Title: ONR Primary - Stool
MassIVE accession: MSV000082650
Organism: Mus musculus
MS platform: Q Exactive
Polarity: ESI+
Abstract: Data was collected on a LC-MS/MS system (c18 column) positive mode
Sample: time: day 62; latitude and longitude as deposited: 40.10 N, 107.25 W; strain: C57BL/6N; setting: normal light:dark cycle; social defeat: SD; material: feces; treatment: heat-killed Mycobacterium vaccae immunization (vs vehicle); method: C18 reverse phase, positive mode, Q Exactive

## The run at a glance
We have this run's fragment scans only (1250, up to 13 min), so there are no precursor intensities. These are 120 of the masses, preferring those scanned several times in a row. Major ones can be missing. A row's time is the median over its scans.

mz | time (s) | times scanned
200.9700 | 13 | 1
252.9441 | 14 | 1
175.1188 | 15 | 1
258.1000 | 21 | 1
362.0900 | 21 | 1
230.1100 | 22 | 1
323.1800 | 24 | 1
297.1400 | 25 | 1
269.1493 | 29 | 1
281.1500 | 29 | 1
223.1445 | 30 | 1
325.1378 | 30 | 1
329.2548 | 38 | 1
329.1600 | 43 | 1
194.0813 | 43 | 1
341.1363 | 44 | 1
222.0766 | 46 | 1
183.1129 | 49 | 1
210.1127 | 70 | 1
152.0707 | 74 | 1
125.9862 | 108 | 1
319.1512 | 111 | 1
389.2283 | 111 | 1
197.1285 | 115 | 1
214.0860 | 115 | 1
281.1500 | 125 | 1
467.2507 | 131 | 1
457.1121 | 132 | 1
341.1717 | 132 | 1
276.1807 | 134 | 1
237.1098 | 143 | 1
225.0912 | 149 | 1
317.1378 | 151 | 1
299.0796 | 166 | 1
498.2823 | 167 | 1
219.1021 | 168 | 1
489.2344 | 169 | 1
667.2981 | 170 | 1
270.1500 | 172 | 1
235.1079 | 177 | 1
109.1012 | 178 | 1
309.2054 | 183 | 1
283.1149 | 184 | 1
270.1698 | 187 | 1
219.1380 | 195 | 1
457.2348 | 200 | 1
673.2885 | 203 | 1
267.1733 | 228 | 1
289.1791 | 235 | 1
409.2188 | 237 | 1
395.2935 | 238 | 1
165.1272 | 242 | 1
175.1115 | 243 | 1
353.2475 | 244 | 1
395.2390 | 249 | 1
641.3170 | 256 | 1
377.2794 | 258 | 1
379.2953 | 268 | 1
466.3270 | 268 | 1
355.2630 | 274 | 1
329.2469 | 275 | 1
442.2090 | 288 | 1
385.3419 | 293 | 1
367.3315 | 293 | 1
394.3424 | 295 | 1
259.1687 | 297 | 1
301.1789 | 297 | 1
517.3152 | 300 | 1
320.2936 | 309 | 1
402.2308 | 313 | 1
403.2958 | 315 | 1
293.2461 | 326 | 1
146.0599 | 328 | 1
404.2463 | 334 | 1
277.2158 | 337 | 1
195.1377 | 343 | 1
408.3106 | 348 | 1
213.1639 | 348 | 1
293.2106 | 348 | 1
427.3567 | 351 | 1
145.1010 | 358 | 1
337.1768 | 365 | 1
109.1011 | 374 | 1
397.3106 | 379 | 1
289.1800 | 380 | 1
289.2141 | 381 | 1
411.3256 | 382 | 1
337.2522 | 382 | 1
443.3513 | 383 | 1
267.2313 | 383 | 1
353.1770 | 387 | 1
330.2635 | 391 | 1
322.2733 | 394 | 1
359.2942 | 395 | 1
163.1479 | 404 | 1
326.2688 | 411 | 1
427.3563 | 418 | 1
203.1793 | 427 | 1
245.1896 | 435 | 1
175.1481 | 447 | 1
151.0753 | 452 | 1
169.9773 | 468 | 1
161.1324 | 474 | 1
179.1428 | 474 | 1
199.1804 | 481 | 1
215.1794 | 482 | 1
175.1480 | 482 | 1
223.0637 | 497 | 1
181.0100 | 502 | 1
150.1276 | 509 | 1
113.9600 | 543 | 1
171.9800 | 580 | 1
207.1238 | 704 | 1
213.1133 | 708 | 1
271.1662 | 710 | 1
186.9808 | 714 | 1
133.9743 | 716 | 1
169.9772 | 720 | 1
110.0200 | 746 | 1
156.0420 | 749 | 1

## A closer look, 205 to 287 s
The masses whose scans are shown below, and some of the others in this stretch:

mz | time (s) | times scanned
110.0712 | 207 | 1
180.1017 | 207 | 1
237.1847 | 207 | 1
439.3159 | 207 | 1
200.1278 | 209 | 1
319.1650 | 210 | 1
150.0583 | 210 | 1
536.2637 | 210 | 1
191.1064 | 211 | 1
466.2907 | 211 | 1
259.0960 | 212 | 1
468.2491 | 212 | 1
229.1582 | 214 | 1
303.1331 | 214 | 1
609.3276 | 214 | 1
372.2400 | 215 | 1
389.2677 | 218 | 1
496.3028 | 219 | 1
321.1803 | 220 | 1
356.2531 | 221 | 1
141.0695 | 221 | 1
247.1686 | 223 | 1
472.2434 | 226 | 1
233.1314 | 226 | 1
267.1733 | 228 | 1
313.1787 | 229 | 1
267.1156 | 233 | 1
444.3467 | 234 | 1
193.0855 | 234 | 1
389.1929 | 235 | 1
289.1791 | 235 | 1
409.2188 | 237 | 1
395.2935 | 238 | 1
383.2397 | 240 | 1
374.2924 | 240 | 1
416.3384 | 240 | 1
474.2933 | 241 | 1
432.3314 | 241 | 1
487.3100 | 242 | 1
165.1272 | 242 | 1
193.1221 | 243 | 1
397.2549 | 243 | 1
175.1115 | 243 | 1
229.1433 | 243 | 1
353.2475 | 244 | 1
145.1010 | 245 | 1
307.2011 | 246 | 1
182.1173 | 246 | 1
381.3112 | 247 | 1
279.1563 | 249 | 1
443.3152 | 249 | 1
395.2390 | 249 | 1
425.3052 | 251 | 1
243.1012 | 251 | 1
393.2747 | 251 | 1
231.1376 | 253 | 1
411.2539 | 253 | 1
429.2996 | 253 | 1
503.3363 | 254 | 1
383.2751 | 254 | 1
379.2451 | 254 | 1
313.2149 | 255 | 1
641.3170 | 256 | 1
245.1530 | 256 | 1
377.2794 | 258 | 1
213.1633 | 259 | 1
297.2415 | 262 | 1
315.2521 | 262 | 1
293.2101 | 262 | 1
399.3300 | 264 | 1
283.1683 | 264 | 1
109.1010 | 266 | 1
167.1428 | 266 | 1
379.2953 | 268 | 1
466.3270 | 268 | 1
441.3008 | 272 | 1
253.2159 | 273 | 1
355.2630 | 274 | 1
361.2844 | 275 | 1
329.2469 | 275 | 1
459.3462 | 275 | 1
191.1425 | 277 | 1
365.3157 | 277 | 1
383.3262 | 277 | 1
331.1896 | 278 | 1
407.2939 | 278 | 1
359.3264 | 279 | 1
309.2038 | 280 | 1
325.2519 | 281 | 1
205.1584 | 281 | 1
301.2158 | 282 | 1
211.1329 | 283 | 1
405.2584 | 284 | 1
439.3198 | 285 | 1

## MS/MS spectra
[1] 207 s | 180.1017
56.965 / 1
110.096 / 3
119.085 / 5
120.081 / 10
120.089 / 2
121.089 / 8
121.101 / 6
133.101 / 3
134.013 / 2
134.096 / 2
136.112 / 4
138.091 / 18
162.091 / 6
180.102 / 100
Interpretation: Composition C10H14NO2+; not identified further.
Annotated peaks:
  m/z 110.096 C7H12N+ (C3H2O2 lost)
  m/z 119.085 C9H11+ (CH3NO2 lost)
  m/z 120.081 C8H10N+ (C2H4O2 lost)
  m/z 121.089 C8H11N+•
  m/z 121.101 C9H13+ (CHNO2 lost)
  m/z 134.096 C9H12N+ (CH2O2 lost)
  m/z 136.112 C9H14N+ (CO2 lost)
  m/z 138.091 C8H12NO+ (C2H2O lost)
  m/z 162.091 C10H12NO+ (H2O lost)
  m/z 180.102 C10H14NO2+ precursor

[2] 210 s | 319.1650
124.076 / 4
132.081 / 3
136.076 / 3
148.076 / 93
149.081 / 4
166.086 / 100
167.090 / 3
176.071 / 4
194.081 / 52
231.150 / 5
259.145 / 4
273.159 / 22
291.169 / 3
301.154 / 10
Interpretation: C17H23N2O4+; most likely C17H22N2O4 as [M+H]+. No structure assigned.
Annotated peaks:
  m/z 124.076 C7H10NO+
  m/z 148.076 C9H10NO+
  m/z 166.086 C9H12NO2+
  m/z 176.071 C10H10NO2+
  m/z 194.081 C10H12NO3+
  m/z 231.150 C14H19N2O+ (C3H4O3 lost)
  m/z 273.159 C16H21N2O2+ (CH2O2 lost)
  m/z 301.154 C17H21N2O3+ (H2O lost)

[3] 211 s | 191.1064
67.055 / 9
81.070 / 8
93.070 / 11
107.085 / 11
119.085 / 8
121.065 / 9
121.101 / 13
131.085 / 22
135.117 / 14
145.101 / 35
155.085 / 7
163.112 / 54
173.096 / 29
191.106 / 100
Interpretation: Composition C12H15O2+; not identified further.
Possible structures (probability):
  CCC=Cc1oc(O)c2c1CCC=C2 as [M+H]+ (0.09)
  O=C1CC2CCC(=O)C2CC=CCCO1 as [M+H-H2O]+ (0.05)
  O=C(O)CCCCCCC1=CC=CC1=O as [M+H-H2O]+ (in silico) (0.04)
  none of these (0.82)
Annotated peaks:
  m/z 67.055 C5H7+
  m/z 81.070 C6H9+
  m/z 93.070 C7H9+ (C5H6O2 lost)
  m/z 107.085 C8H11+ (C4H4O2 lost)
  m/z 119.085 C9H11+ (C3H4O2 lost)
  m/z 121.065 C8H9O+ (C4H6O lost)
  m/z 121.101 C9H13+ (C3H2O2 lost)
  m/z 131.085 C10H11+ (C2H4O2 lost)
  m/z 135.117 C10H15+ (C2O2 lost)
  m/z 145.101 C11H13+ (CH2O2 lost)
  m/z 155.085 C12H11+ (2 H2O lost)
  m/z 163.112 C11H15O+ (CO lost)
  m/z 173.096 C12H13O+ (H2O lost)
  m/z 191.106 C12H15O2+ precursor

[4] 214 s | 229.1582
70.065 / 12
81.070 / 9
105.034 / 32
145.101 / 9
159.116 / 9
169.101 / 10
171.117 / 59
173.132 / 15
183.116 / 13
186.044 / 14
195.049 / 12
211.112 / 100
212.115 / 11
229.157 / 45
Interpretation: Mass differences fit C2H6O to 183.116. Small ions: 173.132 C13H17+, 171.117 C13H15+, 169.101 C13H13+, 159.116 C12H15+, 145.101 C11H13+, 81.070 C6H9+. Formula: undetermined. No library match.

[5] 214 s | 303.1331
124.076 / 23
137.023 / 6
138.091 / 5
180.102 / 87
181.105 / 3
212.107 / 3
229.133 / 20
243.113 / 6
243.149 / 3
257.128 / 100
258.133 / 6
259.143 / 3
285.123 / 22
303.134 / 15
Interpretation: C16H19N2O4+; most likely C16H18N2O4 as [M+H]+. No structure assigned.
Possible structures for C16H18N2O4 [M+H]+ (probability):
  C=CC1=C(C)C(=CC2=C(C)C(CCC(=O)O)C(=O)N2)NC1=O (0.17)
  none of these (0.83)
Annotated peaks:
  m/z 124.076 C7H10NO+
  m/z 137.023 C7H5O3+
  m/z 138.091 C8H12NO+
  m/z 180.102 C10H14NO2+
  m/z 229.133 C14H17N2O+ (C2H2O3 lost)
  m/z 243.113 C14H15N2O2+ (C2H4O2 lost)
  m/z 257.128 C15H17N2O2+ (CH2O2 lost)
  m/z 285.123 C16H17N2O3+ (H2O lost)
  m/z 303.134 C16H19N2O4+ precursor

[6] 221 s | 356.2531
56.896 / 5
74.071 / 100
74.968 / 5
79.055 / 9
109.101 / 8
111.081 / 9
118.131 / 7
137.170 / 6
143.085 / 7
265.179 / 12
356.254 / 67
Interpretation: C18H34N3O4+; most likely C18H33N3O4 as [M+H]+. No structure assigned.
Annotated peaks:
  m/z 79.055 C6H7+
  m/z 109.101 C8H13+
  m/z 111.081 C7H11O+
  m/z 143.085 C11H11+
  m/z 265.179 C16H25O3+ (C2H9N3O lost)
  m/z 356.254 C18H34N3O4+ precursor

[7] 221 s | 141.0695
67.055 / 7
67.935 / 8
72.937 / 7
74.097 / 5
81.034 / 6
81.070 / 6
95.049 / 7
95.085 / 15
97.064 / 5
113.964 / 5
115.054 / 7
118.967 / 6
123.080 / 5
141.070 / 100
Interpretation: Small ions: 115.054 C9H7+, 67.055 C5H7+. Formula: undetermined. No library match.

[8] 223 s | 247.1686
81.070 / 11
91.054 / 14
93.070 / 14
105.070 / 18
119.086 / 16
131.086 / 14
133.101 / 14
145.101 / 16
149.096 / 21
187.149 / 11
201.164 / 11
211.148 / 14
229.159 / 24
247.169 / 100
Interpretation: Mass differences fit H2O to 229.159, 2 H2O to 211.148, CH2O2 to 201.164. Small ions: 149.096 C10H13O+, 145.101 C11H13+, 133.101 C10H13+, 131.086 C10H11+, 119.086 C9H11+, 105.070 C8H9+, 93.070 C7H9+, 91.054 C7H7+, 81.070 C6H9+. Formula: undetermined. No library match.

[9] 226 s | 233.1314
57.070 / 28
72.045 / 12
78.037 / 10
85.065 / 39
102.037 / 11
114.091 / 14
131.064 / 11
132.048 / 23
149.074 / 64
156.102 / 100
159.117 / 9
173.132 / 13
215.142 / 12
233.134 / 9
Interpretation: C10H21N2O2S+; most likely C10H20N2O2S as [M+H]+. No structure assigned. Likely class: Carboxylic acids and derivatives. This scan alone may not settle the call.
Possible structures for C10H20N2O2S [M+H]+ (probability):
  CCC(C)C(=O)NCCC(=O)NCCS (in silico) (0.14)
  none of these (0.86)
Annotated peaks:
  m/z 57.070 C4H9+
  m/z 72.045 C3H6NO+
  m/z 78.037 C2H8NS+
  m/z 85.065 C5H9O+
  m/z 102.037 C4H8NS+
  m/z 114.091 C6H12NO+
  m/z 131.064 C5H11N2S+
  m/z 132.048 C5H10NOS+
  m/z 149.074 C5H13N2OS+ (C5H8O lost)
  m/z 156.102 C8H14NO2+ (C2H7NS lost)
  m/z 233.134 C10H21N2O2S+ precursor

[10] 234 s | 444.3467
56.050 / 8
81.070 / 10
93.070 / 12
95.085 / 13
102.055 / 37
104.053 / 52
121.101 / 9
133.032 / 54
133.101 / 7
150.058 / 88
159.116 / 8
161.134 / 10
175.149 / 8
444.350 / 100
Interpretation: Best ion formula, uncertain: C28H46NO3+. This scan alone may not settle the call. Much of the strong signal is not assigned to this ion.

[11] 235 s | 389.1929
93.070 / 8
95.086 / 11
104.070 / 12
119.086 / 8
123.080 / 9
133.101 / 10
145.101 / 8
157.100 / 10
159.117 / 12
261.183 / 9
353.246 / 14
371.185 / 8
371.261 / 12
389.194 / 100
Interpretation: Best ion formula, uncertain: C20H30NaO6+.
Annotated peaks:
  m/z 93.070 C7H9+
  m/z 95.086 C7H11+
  m/z 119.086 C9H11+
  m/z 123.080 C8H11O+
  m/z 133.101 C10H13+
  m/z 145.101 C11H13+
  m/z 157.100 C12H13+
  m/z 159.117 C12H15+
  m/z 261.183 C15H26NaO2+
  m/z 389.194 C20H30NaO6+ precursor

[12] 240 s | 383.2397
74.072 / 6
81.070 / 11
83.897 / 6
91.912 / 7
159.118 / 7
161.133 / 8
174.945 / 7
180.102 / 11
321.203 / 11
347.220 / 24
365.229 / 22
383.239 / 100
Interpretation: Mass differences fit H2O to 365.229, 2 H2O to 347.220. Formula candidates: C17H31N6O4+, score 0.74. Top candidate: [M+H]+ of C17H30N6O4. Under C17H31N6O4+: assigned product ions: 365.229 C17H29N6O3+, 347.220 C17H27N6O2+, 321.203 C15H25N6O2+, 180.102 C10H14NO2+, 161.133 C12H17+, 159.118 C12H15+, 81.070 C6H9+. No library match.

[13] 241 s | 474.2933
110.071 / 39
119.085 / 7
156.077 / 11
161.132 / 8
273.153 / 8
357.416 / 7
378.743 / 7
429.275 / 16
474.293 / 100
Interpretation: Small ions: 156.077 C6H10N3O2+, 119.085 C9H11+, 110.071 C5H8N3+. Formula: undetermined. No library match.

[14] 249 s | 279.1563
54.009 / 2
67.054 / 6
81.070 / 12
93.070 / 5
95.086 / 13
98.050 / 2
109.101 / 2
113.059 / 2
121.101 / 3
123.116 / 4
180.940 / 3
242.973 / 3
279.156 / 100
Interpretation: Best ion formula, uncertain: C14H24NaO4+.
Annotated peaks:
  m/z 67.054 C5H7+
  m/z 81.070 C6H9+
  m/z 93.070 C7H9+
  m/z 95.086 C7H11+
  m/z 109.101 C8H13+
  m/z 113.059 C6H9O2+
  m/z 121.101 C9H13+
  m/z 123.116 C9H15+
  m/z 279.156 C14H24NaO4+ precursor

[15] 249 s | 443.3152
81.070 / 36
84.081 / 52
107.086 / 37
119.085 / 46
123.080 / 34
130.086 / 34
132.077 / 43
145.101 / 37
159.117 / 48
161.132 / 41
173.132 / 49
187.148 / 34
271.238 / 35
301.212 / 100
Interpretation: Small ions: 173.132 C13H17+, 161.132 C12H17+, 159.117 C12H15+, 145.101 C11H13+, 130.086 C6H12NO2+, 123.080 C8H11O+, 119.085 C9H11+, 107.086 C8H11+, 84.081 C5H10N+, 81.070 C6H9+. Formula: undetermined. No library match.

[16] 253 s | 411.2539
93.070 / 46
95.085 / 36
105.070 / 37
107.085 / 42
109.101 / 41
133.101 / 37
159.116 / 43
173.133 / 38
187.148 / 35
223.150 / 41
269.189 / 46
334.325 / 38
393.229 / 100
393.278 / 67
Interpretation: Best ion formula, uncertain: C26H35O4+. This scan alone may not settle the call.
Annotated peaks:
  m/z 93.070 C7H9+
  m/z 95.085 C7H11+
  m/z 105.070 C8H9+
  m/z 107.085 C8H11+
  m/z 109.101 C8H13+
  m/z 133.101 C10H13+
  m/z 159.116 C12H15+
  m/z 173.133 C13H17+
  m/z 187.148 C14H19+
  m/z 269.189 C19H25O+

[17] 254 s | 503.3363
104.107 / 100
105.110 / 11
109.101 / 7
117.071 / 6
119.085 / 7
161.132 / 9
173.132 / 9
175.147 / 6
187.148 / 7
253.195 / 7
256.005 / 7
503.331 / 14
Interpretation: Small ions: 173.132 C13H17+, 161.132 C12H17+, 119.085 C9H11+, 117.071 C9H9+, 109.101 C8H13+, 104.107 C5H14NO+. Formula: undetermined. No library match.

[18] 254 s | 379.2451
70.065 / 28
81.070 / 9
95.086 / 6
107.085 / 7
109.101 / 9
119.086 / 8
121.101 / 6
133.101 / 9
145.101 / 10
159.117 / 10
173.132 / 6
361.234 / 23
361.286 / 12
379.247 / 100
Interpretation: Mass differences fit H2O to 361.234. Small ions: 173.132 C13H17+, 159.117 C12H15+, 145.101 C11H13+, 133.101 C10H13+, 121.101 C9H13+, 119.086 C9H11+, 109.101 C8H13+, 107.085 C8H11+, 95.086 C7H11+, 81.070 C6H9+, 70.065 C4H8N+. Formula: undetermined. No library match.

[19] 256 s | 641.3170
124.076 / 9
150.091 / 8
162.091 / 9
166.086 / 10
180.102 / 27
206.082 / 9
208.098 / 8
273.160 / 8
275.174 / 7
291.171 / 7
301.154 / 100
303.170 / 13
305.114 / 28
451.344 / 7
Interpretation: Small ions: 124.076 C7H10NO+. Formula: undetermined. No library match.

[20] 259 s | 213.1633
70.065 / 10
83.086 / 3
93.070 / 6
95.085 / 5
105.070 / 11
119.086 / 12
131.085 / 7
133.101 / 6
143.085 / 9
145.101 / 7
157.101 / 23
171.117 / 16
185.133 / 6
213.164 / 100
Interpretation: Mass differences fit C2H4 to 185.133, C3H6 to 171.117, C4H8 to 157.101, C5H8 to 145.101. Small ions: 171.117 C13H15+, 157.101 C12H13+, 145.101 C11H13+, 143.085 C11H11+, 133.101 C10H13+, 131.085 C10H11+, 119.086 C9H11+, 105.070 C8H9+, 95.085 C7H11+, 93.070 C7H9+, 83.086 C6H11+. Formula: undetermined. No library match.

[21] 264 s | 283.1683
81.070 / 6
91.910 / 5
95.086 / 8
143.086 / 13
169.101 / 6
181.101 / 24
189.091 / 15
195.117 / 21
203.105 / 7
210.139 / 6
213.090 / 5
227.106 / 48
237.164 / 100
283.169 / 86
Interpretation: Best ion formula, uncertain: C19H23O2+.
Annotated peaks:
  m/z 81.070 C6H9+
  m/z 95.086 C7H11+
  m/z 143.086 C11H11+
  m/z 169.101 C13H13+
  m/z 181.101 C14H13+
  m/z 189.091 C12H13O2+ (C7H10 lost)
  m/z 195.117 C15H15+ (C4H8O2 lost)
  m/z 227.106 C15H15O2+ (C4H8 lost)
  m/z 237.164 C18H21+ (CH2O2 lost)
  m/z 283.169 C19H23O2+ precursor

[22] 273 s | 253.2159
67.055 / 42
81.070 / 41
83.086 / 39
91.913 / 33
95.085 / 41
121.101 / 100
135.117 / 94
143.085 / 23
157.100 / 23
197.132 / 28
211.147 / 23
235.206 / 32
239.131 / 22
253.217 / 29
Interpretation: Composition C16H29O2+; not identified further.
Annotated peaks:
  m/z 67.055 C5H7+
  m/z 81.070 C6H9+
  m/z 83.086 C6H11+
  m/z 95.085 C7H11+
  m/z 121.101 C9H13+
  m/z 135.117 C10H15+
  m/z 235.206 C16H27O+ (H2O lost)
  m/z 253.217 C16H29O2+ precursor

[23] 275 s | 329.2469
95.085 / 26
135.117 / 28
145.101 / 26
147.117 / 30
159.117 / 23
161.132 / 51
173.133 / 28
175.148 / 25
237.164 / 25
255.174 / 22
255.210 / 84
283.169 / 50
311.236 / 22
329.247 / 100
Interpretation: Composition C22H33O2+; not identified further. Likely class: Steroids and steroid derivatives.
Annotated peaks:
  m/z 95.085 C7H11+
  m/z 135.117 C10H15+
  m/z 145.101 C11H13+
  m/z 147.117 C11H15+
  m/z 159.117 C12H15+
  m/z 161.132 C12H17+
  m/z 173.133 C13H17+
  m/z 175.148 C13H19+
  m/z 255.174 C18H23O+ (C4H10O lost)
  m/z 255.210 C19H27+ (C3H6O2 lost)
  m/z 311.236 C22H31O+ (H2O lost)
  m/z 329.247 C22H33O2+ precursor

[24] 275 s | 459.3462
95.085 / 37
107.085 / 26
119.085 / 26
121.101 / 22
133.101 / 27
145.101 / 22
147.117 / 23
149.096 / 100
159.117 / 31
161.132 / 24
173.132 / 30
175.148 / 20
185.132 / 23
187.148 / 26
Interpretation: Composition C29H47O4+; not identified further.
Possible structures for C29H46O4 [M+H]+ (probability):
  CC1(C)CCC23C=CC4(OO2)C(C)(CCC2C5(C)CC(O)C(O)C(C)(C)C5CCC24C)C3C1 (0.06)
  CC12CCC3(CCC4(C)C(=CCC5C6(C)CC(O)C(O)C(C)(CO)C6CCC54C)C3OC1)C2 (0.05)
  CC(=O)C(C)CCC1=CC2=CCC3C4(C)CC(O)C(O)C(C)(CO)C4CCC3(C)C2(C)CC1 (0.04)
  none of these (0.85)
Annotated peaks:
  m/z 95.085 C7H11+
  m/z 107.085 C8H11+
  m/z 119.085 C9H11+
  m/z 121.101 C9H13+
  m/z 133.101 C10H13+
  m/z 145.101 C11H13+
  m/z 147.117 C11H15+
  m/z 149.096 C10H13O+
  m/z 159.117 C12H15+
  m/z 161.132 C12H17+
  m/z 173.132 C13H17+
  m/z 175.148 C13H19+
  m/z 185.132 C14H17+
  m/z 187.148 C14H19+

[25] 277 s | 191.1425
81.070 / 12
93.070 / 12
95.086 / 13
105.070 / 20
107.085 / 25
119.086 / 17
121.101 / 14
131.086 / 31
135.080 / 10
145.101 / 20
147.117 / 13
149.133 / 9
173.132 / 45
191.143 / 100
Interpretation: Composition C13H19O+; not identified further.
Annotated peaks:
  m/z 81.070 C6H9+
  m/z 93.070 C7H9+ (C6H10O lost)
  m/z 95.086 C7H11+ (C6H8O lost)
  m/z 105.070 C8H9+ (C5H10O lost)
  m/z 107.085 C8H11+ (C5H8O lost)
  m/z 119.086 C9H11+ (C4H8O lost)
  m/z 121.101 C9H13+ (C4H6O lost)
  m/z 131.086 C10H11+ (C3H8O lost)
  m/z 135.080 C9H11O+ (C4H8 lost)
  m/z 145.101 C11H13+ (C2H6O lost)
  m/z 147.117 C11H15+ (C2H4O lost)
  m/z 149.133 C11H17+ (C2H2O lost)
  m/z 173.132 C13H17+ (H2O lost)
  m/z 191.143 C13H19O+ precursor

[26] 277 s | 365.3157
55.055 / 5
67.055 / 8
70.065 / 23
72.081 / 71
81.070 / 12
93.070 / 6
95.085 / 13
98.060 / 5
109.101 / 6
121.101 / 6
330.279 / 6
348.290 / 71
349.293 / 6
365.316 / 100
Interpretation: Composition C22H41N2O2+; not identified further.
Annotated peaks:
  m/z 55.055 C4H7+
  m/z 67.055 C5H7+
  m/z 70.065 C4H8N+
  m/z 72.081 C4H10N+
  m/z 81.070 C6H9+
  m/z 93.070 C7H9+
  m/z 95.085 C7H11+
  m/z 98.060 C5H8NO+
  m/z 109.101 C8H13+
  m/z 121.101 C9H13+
  m/z 330.279 C22H36NO+ (H2O + NH3 lost)
  m/z 348.290 C22H38NO2+ (NH3 lost)
  m/z 365.316 C22H41N2O2+ precursor

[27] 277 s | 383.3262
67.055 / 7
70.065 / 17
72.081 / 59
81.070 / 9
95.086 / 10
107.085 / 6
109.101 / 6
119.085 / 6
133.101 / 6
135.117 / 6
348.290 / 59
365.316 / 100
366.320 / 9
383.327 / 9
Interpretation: C22H43N2O3+; most likely C22H42N2O3 as [M+H]+. No structure assigned.
Annotated peaks:
  m/z 67.055 C5H7+
  m/z 70.065 C4H8N+
  m/z 72.081 C4H10N+
  m/z 81.070 C6H9+
  m/z 95.086 C7H11+
  m/z 107.085 C8H11+
  m/z 109.101 C8H13+
  m/z 119.085 C9H11+
  m/z 133.101 C10H13+
  m/z 135.117 C10H15+
  m/z 348.290 C22H38NO2+ (H2O + NH3 lost)
  m/z 365.316 C22H41N2O2+ (H2O lost)
  m/z 383.327 C22H43N2O3+ precursor

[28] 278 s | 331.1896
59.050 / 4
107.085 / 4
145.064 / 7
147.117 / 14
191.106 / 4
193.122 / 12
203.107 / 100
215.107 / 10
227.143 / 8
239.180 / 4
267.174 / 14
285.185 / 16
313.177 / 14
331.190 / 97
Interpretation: Composition C20H27O4+; not identified further.
Possible structures for C20H26O4 [M+H]+ (probability):
  CC(C(=O)O)c1ccc2c(c1)CCC1C(C)(C(=O)O)CCCC21C (0.23)
  15-Hydroxy-7-oxodehydroabietic acid, CC(C)(O)c1ccc2c(c1)C(=O)CC1C(C)(C(=O)O)CCCC21C (0.05)
  none of these (0.72)
Annotated peaks:
  m/z 59.050 C3H7O+
  m/z 145.064 C10H9O+
  m/z 147.117 C11H15+
  m/z 191.106 C12H15O2+
  m/z 193.122 C12H17O2+
  m/z 203.107 C13H15O2+
  m/z 215.107 C14H15O2+
  m/z 227.143 C16H19O+
  m/z 267.174 C19H23O+ (CH2O2 + H2O lost)
  m/z 285.185 C19H25O2+ (CH2O2 lost)
  m/z 331.190 C20H27O4+ precursor

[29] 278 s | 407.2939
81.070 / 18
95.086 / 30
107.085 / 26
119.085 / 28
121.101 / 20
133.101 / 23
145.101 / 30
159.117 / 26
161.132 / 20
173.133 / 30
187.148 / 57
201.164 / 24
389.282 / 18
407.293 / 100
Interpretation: Best ion formula, uncertain: C28H39O2+. Another ion of the same compound would help confirm this.
Annotated peaks:
  m/z 81.070 C6H9+
  m/z 95.086 C7H11+
  m/z 107.085 C8H11+
  m/z 119.085 C9H11+
  m/z 121.101 C9H13+
  m/z 133.101 C10H13+
  m/z 145.101 C11H13+
  m/z 159.117 C12H15+
  m/z 161.132 C12H17+
  m/z 173.133 C13H17+
  m/z 187.148 C14H19+
  m/z 201.164 C15H21+
  m/z 389.282 C28H37O+ (H2O lost)
  m/z 407.293 C28H39O2+ precursor

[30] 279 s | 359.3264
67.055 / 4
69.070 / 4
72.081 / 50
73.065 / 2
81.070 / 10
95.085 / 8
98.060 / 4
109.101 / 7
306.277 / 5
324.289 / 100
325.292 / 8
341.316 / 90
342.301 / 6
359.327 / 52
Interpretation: C20H43N2O3+; most likely C20H42N2O3 as [M+H]+. No structure assigned.
Possible structures for C20H42N2O3 [M+H]+ (probability):
  NCCCCNC(=O)CCCCCCCCC(O)CCCCCCO (in silico) (0.09)
  NCCCCNC(=O)CCCCCCCC(O)CCCCCCCO (in silico) (0.07)
  none of these (0.84)
Annotated peaks:
  m/z 67.055 C5H7+
  m/z 69.070 C5H9+
  m/z 72.081 C4H10N+
  m/z 81.070 C6H9+
  m/z 95.085 C7H11+
  m/z 109.101 C8H13+
  m/z 324.289 C20H38NO2+ (H2O + NH3 lost)
  m/z 341.316 C20H41N2O2+ (H2O lost)
  m/z 342.301 C20H40NO3+ (NH3 lost)
  m/z 359.327 C20H43N2O3+ precursor

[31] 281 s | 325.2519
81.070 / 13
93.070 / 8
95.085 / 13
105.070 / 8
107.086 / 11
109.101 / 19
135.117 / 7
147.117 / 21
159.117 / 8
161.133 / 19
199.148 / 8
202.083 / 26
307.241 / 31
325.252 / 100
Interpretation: Composition C23H33O+; not identified further.
Possible structures (probability):
  CC12CCC(O)CC1=CCC1C2CCC2(C)C1CC1CCCC(=O)C12 as [M+H-H2O]+ (0.06)
  CC12CCC(O)CC1CCC1C2CCC23CC4CC4C(=O)C2CCC13 as [M+H-H2O]+ (0.05)
  CC12CCC3C(C(=O)CC4CC(O)CCC43C)C1CCC2CCCC=O as [M+H-2H2O]+ (0.03)
  none of these (0.86)
Annotated peaks:
  m/z 81.070 C6H9+
  m/z 93.070 C7H9+
  m/z 95.085 C7H11+
  m/z 105.070 C8H9+
  m/z 107.086 C8H11+
  m/z 109.101 C8H13+
  m/z 135.117 C10H15+
  m/z 147.117 C11H15+
  m/z 159.117 C12H15+
  m/z 161.133 C12H17+
  m/z 199.148 C15H19+
  m/z 307.241 C23H31+ (H2O lost)
  m/z 325.252 C23H33O+ precursor

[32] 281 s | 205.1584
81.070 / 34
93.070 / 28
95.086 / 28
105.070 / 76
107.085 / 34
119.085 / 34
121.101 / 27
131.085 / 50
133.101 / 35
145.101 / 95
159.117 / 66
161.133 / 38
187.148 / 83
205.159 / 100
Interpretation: Composition C14H21O+; not identified further.
Annotated peaks:
  m/z 81.070 C6H9+
  m/z 93.070 C7H9+
  m/z 95.086 C7H11+
  m/z 105.070 C8H9+
  m/z 107.085 C8H11+ (C6H10O lost)
  m/z 119.085 C9H11+ (C5H10O lost)
  m/z 121.101 C9H13+ (C5H8O lost)
  m/z 131.085 C10H11+ (C4H10O lost)
  m/z 133.101 C10H13+ (C4H8O lost)
  m/z 145.101 C11H13+ (C3H8O lost)
  m/z 159.117 C12H15+ (C2H6O lost)
  m/z 161.133 C12H17+ (C2H4O lost)
  m/z 187.148 C14H19+ (H2O lost)
  m/z 205.159 C14H21O+ precursor

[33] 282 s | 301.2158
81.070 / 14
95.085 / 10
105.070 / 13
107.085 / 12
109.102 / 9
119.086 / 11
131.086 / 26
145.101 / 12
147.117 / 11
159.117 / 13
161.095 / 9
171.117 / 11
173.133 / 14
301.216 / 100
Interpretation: Composition C20H29O2+; not identified further.
Annotated peaks:
  m/z 81.070 C6H9+
  m/z 95.085 C7H11+
  m/z 105.070 C8H9+
  m/z 107.085 C8H11+
  m/z 109.102 C8H13+
  m/z 119.086 C9H11+
  m/z 131.086 C10H11+
  m/z 145.101 C11H13+
  m/z 147.117 C11H15+
  m/z 159.117 C12H15+
  m/z 171.117 C13H15+
  m/z 173.133 C13H17+
  m/z 301.216 C20H29O2+ precursor

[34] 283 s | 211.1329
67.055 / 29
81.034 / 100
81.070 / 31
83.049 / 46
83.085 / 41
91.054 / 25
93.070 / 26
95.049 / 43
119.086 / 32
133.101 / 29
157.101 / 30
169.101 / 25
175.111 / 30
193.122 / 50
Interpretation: Composition C12H19O3+; not identified further.
Annotated peaks:
  m/z 67.055 C5H7+
  m/z 81.034 C5H5O+
  m/z 81.070 C6H9+
  m/z 83.049 C5H7O+
  m/z 83.085 C6H11+
  m/z 91.054 C7H7+
  m/z 93.070 C7H9+
  m/z 95.049 C6H7O+
  m/z 119.086 C9H11+ (C3H8O3 lost)
  m/z 133.101 C10H13+ (C2H6O3 lost)
  m/z 157.101 C12H13+ (3 H2O lost)
  m/z 175.111 C12H15O+ (2 H2O lost)
  m/z 193.122 C12H17O2+ (H2O lost)

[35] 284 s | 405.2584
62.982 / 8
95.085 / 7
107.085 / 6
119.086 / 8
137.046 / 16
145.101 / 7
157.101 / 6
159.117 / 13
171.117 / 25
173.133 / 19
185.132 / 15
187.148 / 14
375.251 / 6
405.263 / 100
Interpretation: Small ions: 173.133 C13H17+, 171.117 C13H15+, 159.117 C12H15+, 157.101 C12H13+, 145.101 C11H13+, 119.086 C9H11+, 107.085 C8H11+, 95.085 C7H11+. Formula: undetermined. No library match.

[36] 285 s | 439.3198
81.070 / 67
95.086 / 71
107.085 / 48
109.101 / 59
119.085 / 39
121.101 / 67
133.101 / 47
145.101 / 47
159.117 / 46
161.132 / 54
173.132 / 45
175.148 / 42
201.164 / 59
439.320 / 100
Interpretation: Composition C29H43O3+; not identified further.
Annotated peaks:
  m/z 81.070 C6H9+
  m/z 95.086 C7H11+
  m/z 107.085 C8H11+
  m/z 109.101 C8H13+
  m/z 119.085 C9H11+
  m/z 121.101 C9H13+
  m/z 133.101 C10H13+
  m/z 145.101 C11H13+
  m/z 159.117 C12H15+
  m/z 161.132 C12H17+
  m/z 173.132 C13H17+
  m/z 175.148 C13H19+
  m/z 201.164 C15H21+
  m/z 439.320 C29H43O3+ precursor

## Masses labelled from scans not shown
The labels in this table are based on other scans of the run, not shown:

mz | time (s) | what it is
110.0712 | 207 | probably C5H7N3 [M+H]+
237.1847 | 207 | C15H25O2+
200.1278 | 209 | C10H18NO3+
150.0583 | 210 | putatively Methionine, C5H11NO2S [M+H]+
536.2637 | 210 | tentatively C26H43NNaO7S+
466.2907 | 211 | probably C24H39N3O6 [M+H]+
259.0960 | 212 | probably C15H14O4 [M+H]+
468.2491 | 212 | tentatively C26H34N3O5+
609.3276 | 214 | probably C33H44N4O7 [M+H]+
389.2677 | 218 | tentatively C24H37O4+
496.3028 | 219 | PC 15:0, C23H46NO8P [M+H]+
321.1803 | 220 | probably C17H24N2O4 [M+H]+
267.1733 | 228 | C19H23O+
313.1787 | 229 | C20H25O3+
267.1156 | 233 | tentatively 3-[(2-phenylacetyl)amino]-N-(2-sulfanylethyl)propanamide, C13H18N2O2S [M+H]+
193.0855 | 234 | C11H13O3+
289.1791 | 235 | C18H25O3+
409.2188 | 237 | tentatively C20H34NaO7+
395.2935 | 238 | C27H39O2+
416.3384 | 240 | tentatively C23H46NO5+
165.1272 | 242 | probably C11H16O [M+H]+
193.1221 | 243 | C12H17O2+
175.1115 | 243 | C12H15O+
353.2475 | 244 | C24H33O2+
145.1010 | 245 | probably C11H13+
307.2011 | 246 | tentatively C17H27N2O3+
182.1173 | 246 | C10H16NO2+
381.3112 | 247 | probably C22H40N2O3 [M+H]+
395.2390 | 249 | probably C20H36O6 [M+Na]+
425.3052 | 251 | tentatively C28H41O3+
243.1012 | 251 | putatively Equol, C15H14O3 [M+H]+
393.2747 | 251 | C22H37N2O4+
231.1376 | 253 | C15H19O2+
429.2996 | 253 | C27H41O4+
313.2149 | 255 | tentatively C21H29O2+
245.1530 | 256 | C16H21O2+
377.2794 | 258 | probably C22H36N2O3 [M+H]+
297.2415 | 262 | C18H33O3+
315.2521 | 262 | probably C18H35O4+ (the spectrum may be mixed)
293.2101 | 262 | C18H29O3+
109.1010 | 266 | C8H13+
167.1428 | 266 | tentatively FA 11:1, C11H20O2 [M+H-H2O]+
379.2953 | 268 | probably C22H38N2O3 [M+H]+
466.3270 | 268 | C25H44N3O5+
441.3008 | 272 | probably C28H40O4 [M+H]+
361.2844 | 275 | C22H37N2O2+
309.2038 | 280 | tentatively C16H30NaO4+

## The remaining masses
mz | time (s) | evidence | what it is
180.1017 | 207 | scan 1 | C10H14NO2+
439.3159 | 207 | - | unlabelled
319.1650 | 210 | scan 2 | probably C17H22N2O4 [M+H]+
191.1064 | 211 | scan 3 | C12H15O2+
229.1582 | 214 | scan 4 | unlabelled
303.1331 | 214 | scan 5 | probably C16H18N2O4 [M+H]+
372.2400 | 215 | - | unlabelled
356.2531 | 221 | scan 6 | probably C18H33N3O4 [M+H]+
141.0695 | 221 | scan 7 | unlabelled
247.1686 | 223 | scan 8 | unlabelled
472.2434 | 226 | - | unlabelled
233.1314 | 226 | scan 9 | probably C10H20N2O2S [M+H]+
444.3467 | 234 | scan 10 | tentatively C28H46NO3+ (the spectrum may be mixed)
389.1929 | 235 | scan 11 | tentatively C20H30NaO6+
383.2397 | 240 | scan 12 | unlabelled
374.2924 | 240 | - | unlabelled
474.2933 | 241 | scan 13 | unlabelled
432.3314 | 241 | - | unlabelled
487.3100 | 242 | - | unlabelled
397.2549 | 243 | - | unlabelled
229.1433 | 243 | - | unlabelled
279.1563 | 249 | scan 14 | tentatively C14H24NaO4+
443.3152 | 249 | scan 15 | unlabelled
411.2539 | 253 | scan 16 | tentatively C26H35O4+
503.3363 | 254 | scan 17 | unlabelled
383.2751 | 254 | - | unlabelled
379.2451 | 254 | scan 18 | unlabelled
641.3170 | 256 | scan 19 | unlabelled
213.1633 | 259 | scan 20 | unlabelled
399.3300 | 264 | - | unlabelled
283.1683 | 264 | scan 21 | tentatively C19H23O2+
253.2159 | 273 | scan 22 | C16H29O2+
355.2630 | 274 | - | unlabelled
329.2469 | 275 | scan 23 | C22H33O2+
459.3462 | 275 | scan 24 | C29H47O4+
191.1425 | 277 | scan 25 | C13H19O+
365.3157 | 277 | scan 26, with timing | probably [M+H-H2O]+ of the molecule that gives 383.3262 (C22H42N2O3)
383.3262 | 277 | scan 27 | probably C22H42N2O3 [M+H]+
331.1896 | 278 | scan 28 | C20H27O4+
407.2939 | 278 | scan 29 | tentatively C28H39O2+
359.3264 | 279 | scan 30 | probably C20H42N2O3 [M+H]+
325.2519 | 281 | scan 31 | C23H33O+
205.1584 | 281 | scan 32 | C14H21O+
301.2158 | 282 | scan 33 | C20H29O2+
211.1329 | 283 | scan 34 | C12H19O3+
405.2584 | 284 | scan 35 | unlabelled
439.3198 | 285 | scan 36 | C29H43O3+

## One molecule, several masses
- At 277 s, 2 masses probably come from one molecule, C22H42N2O3: 383.3262 [M+H]+ and 365.3157 [M+H-H2O]+.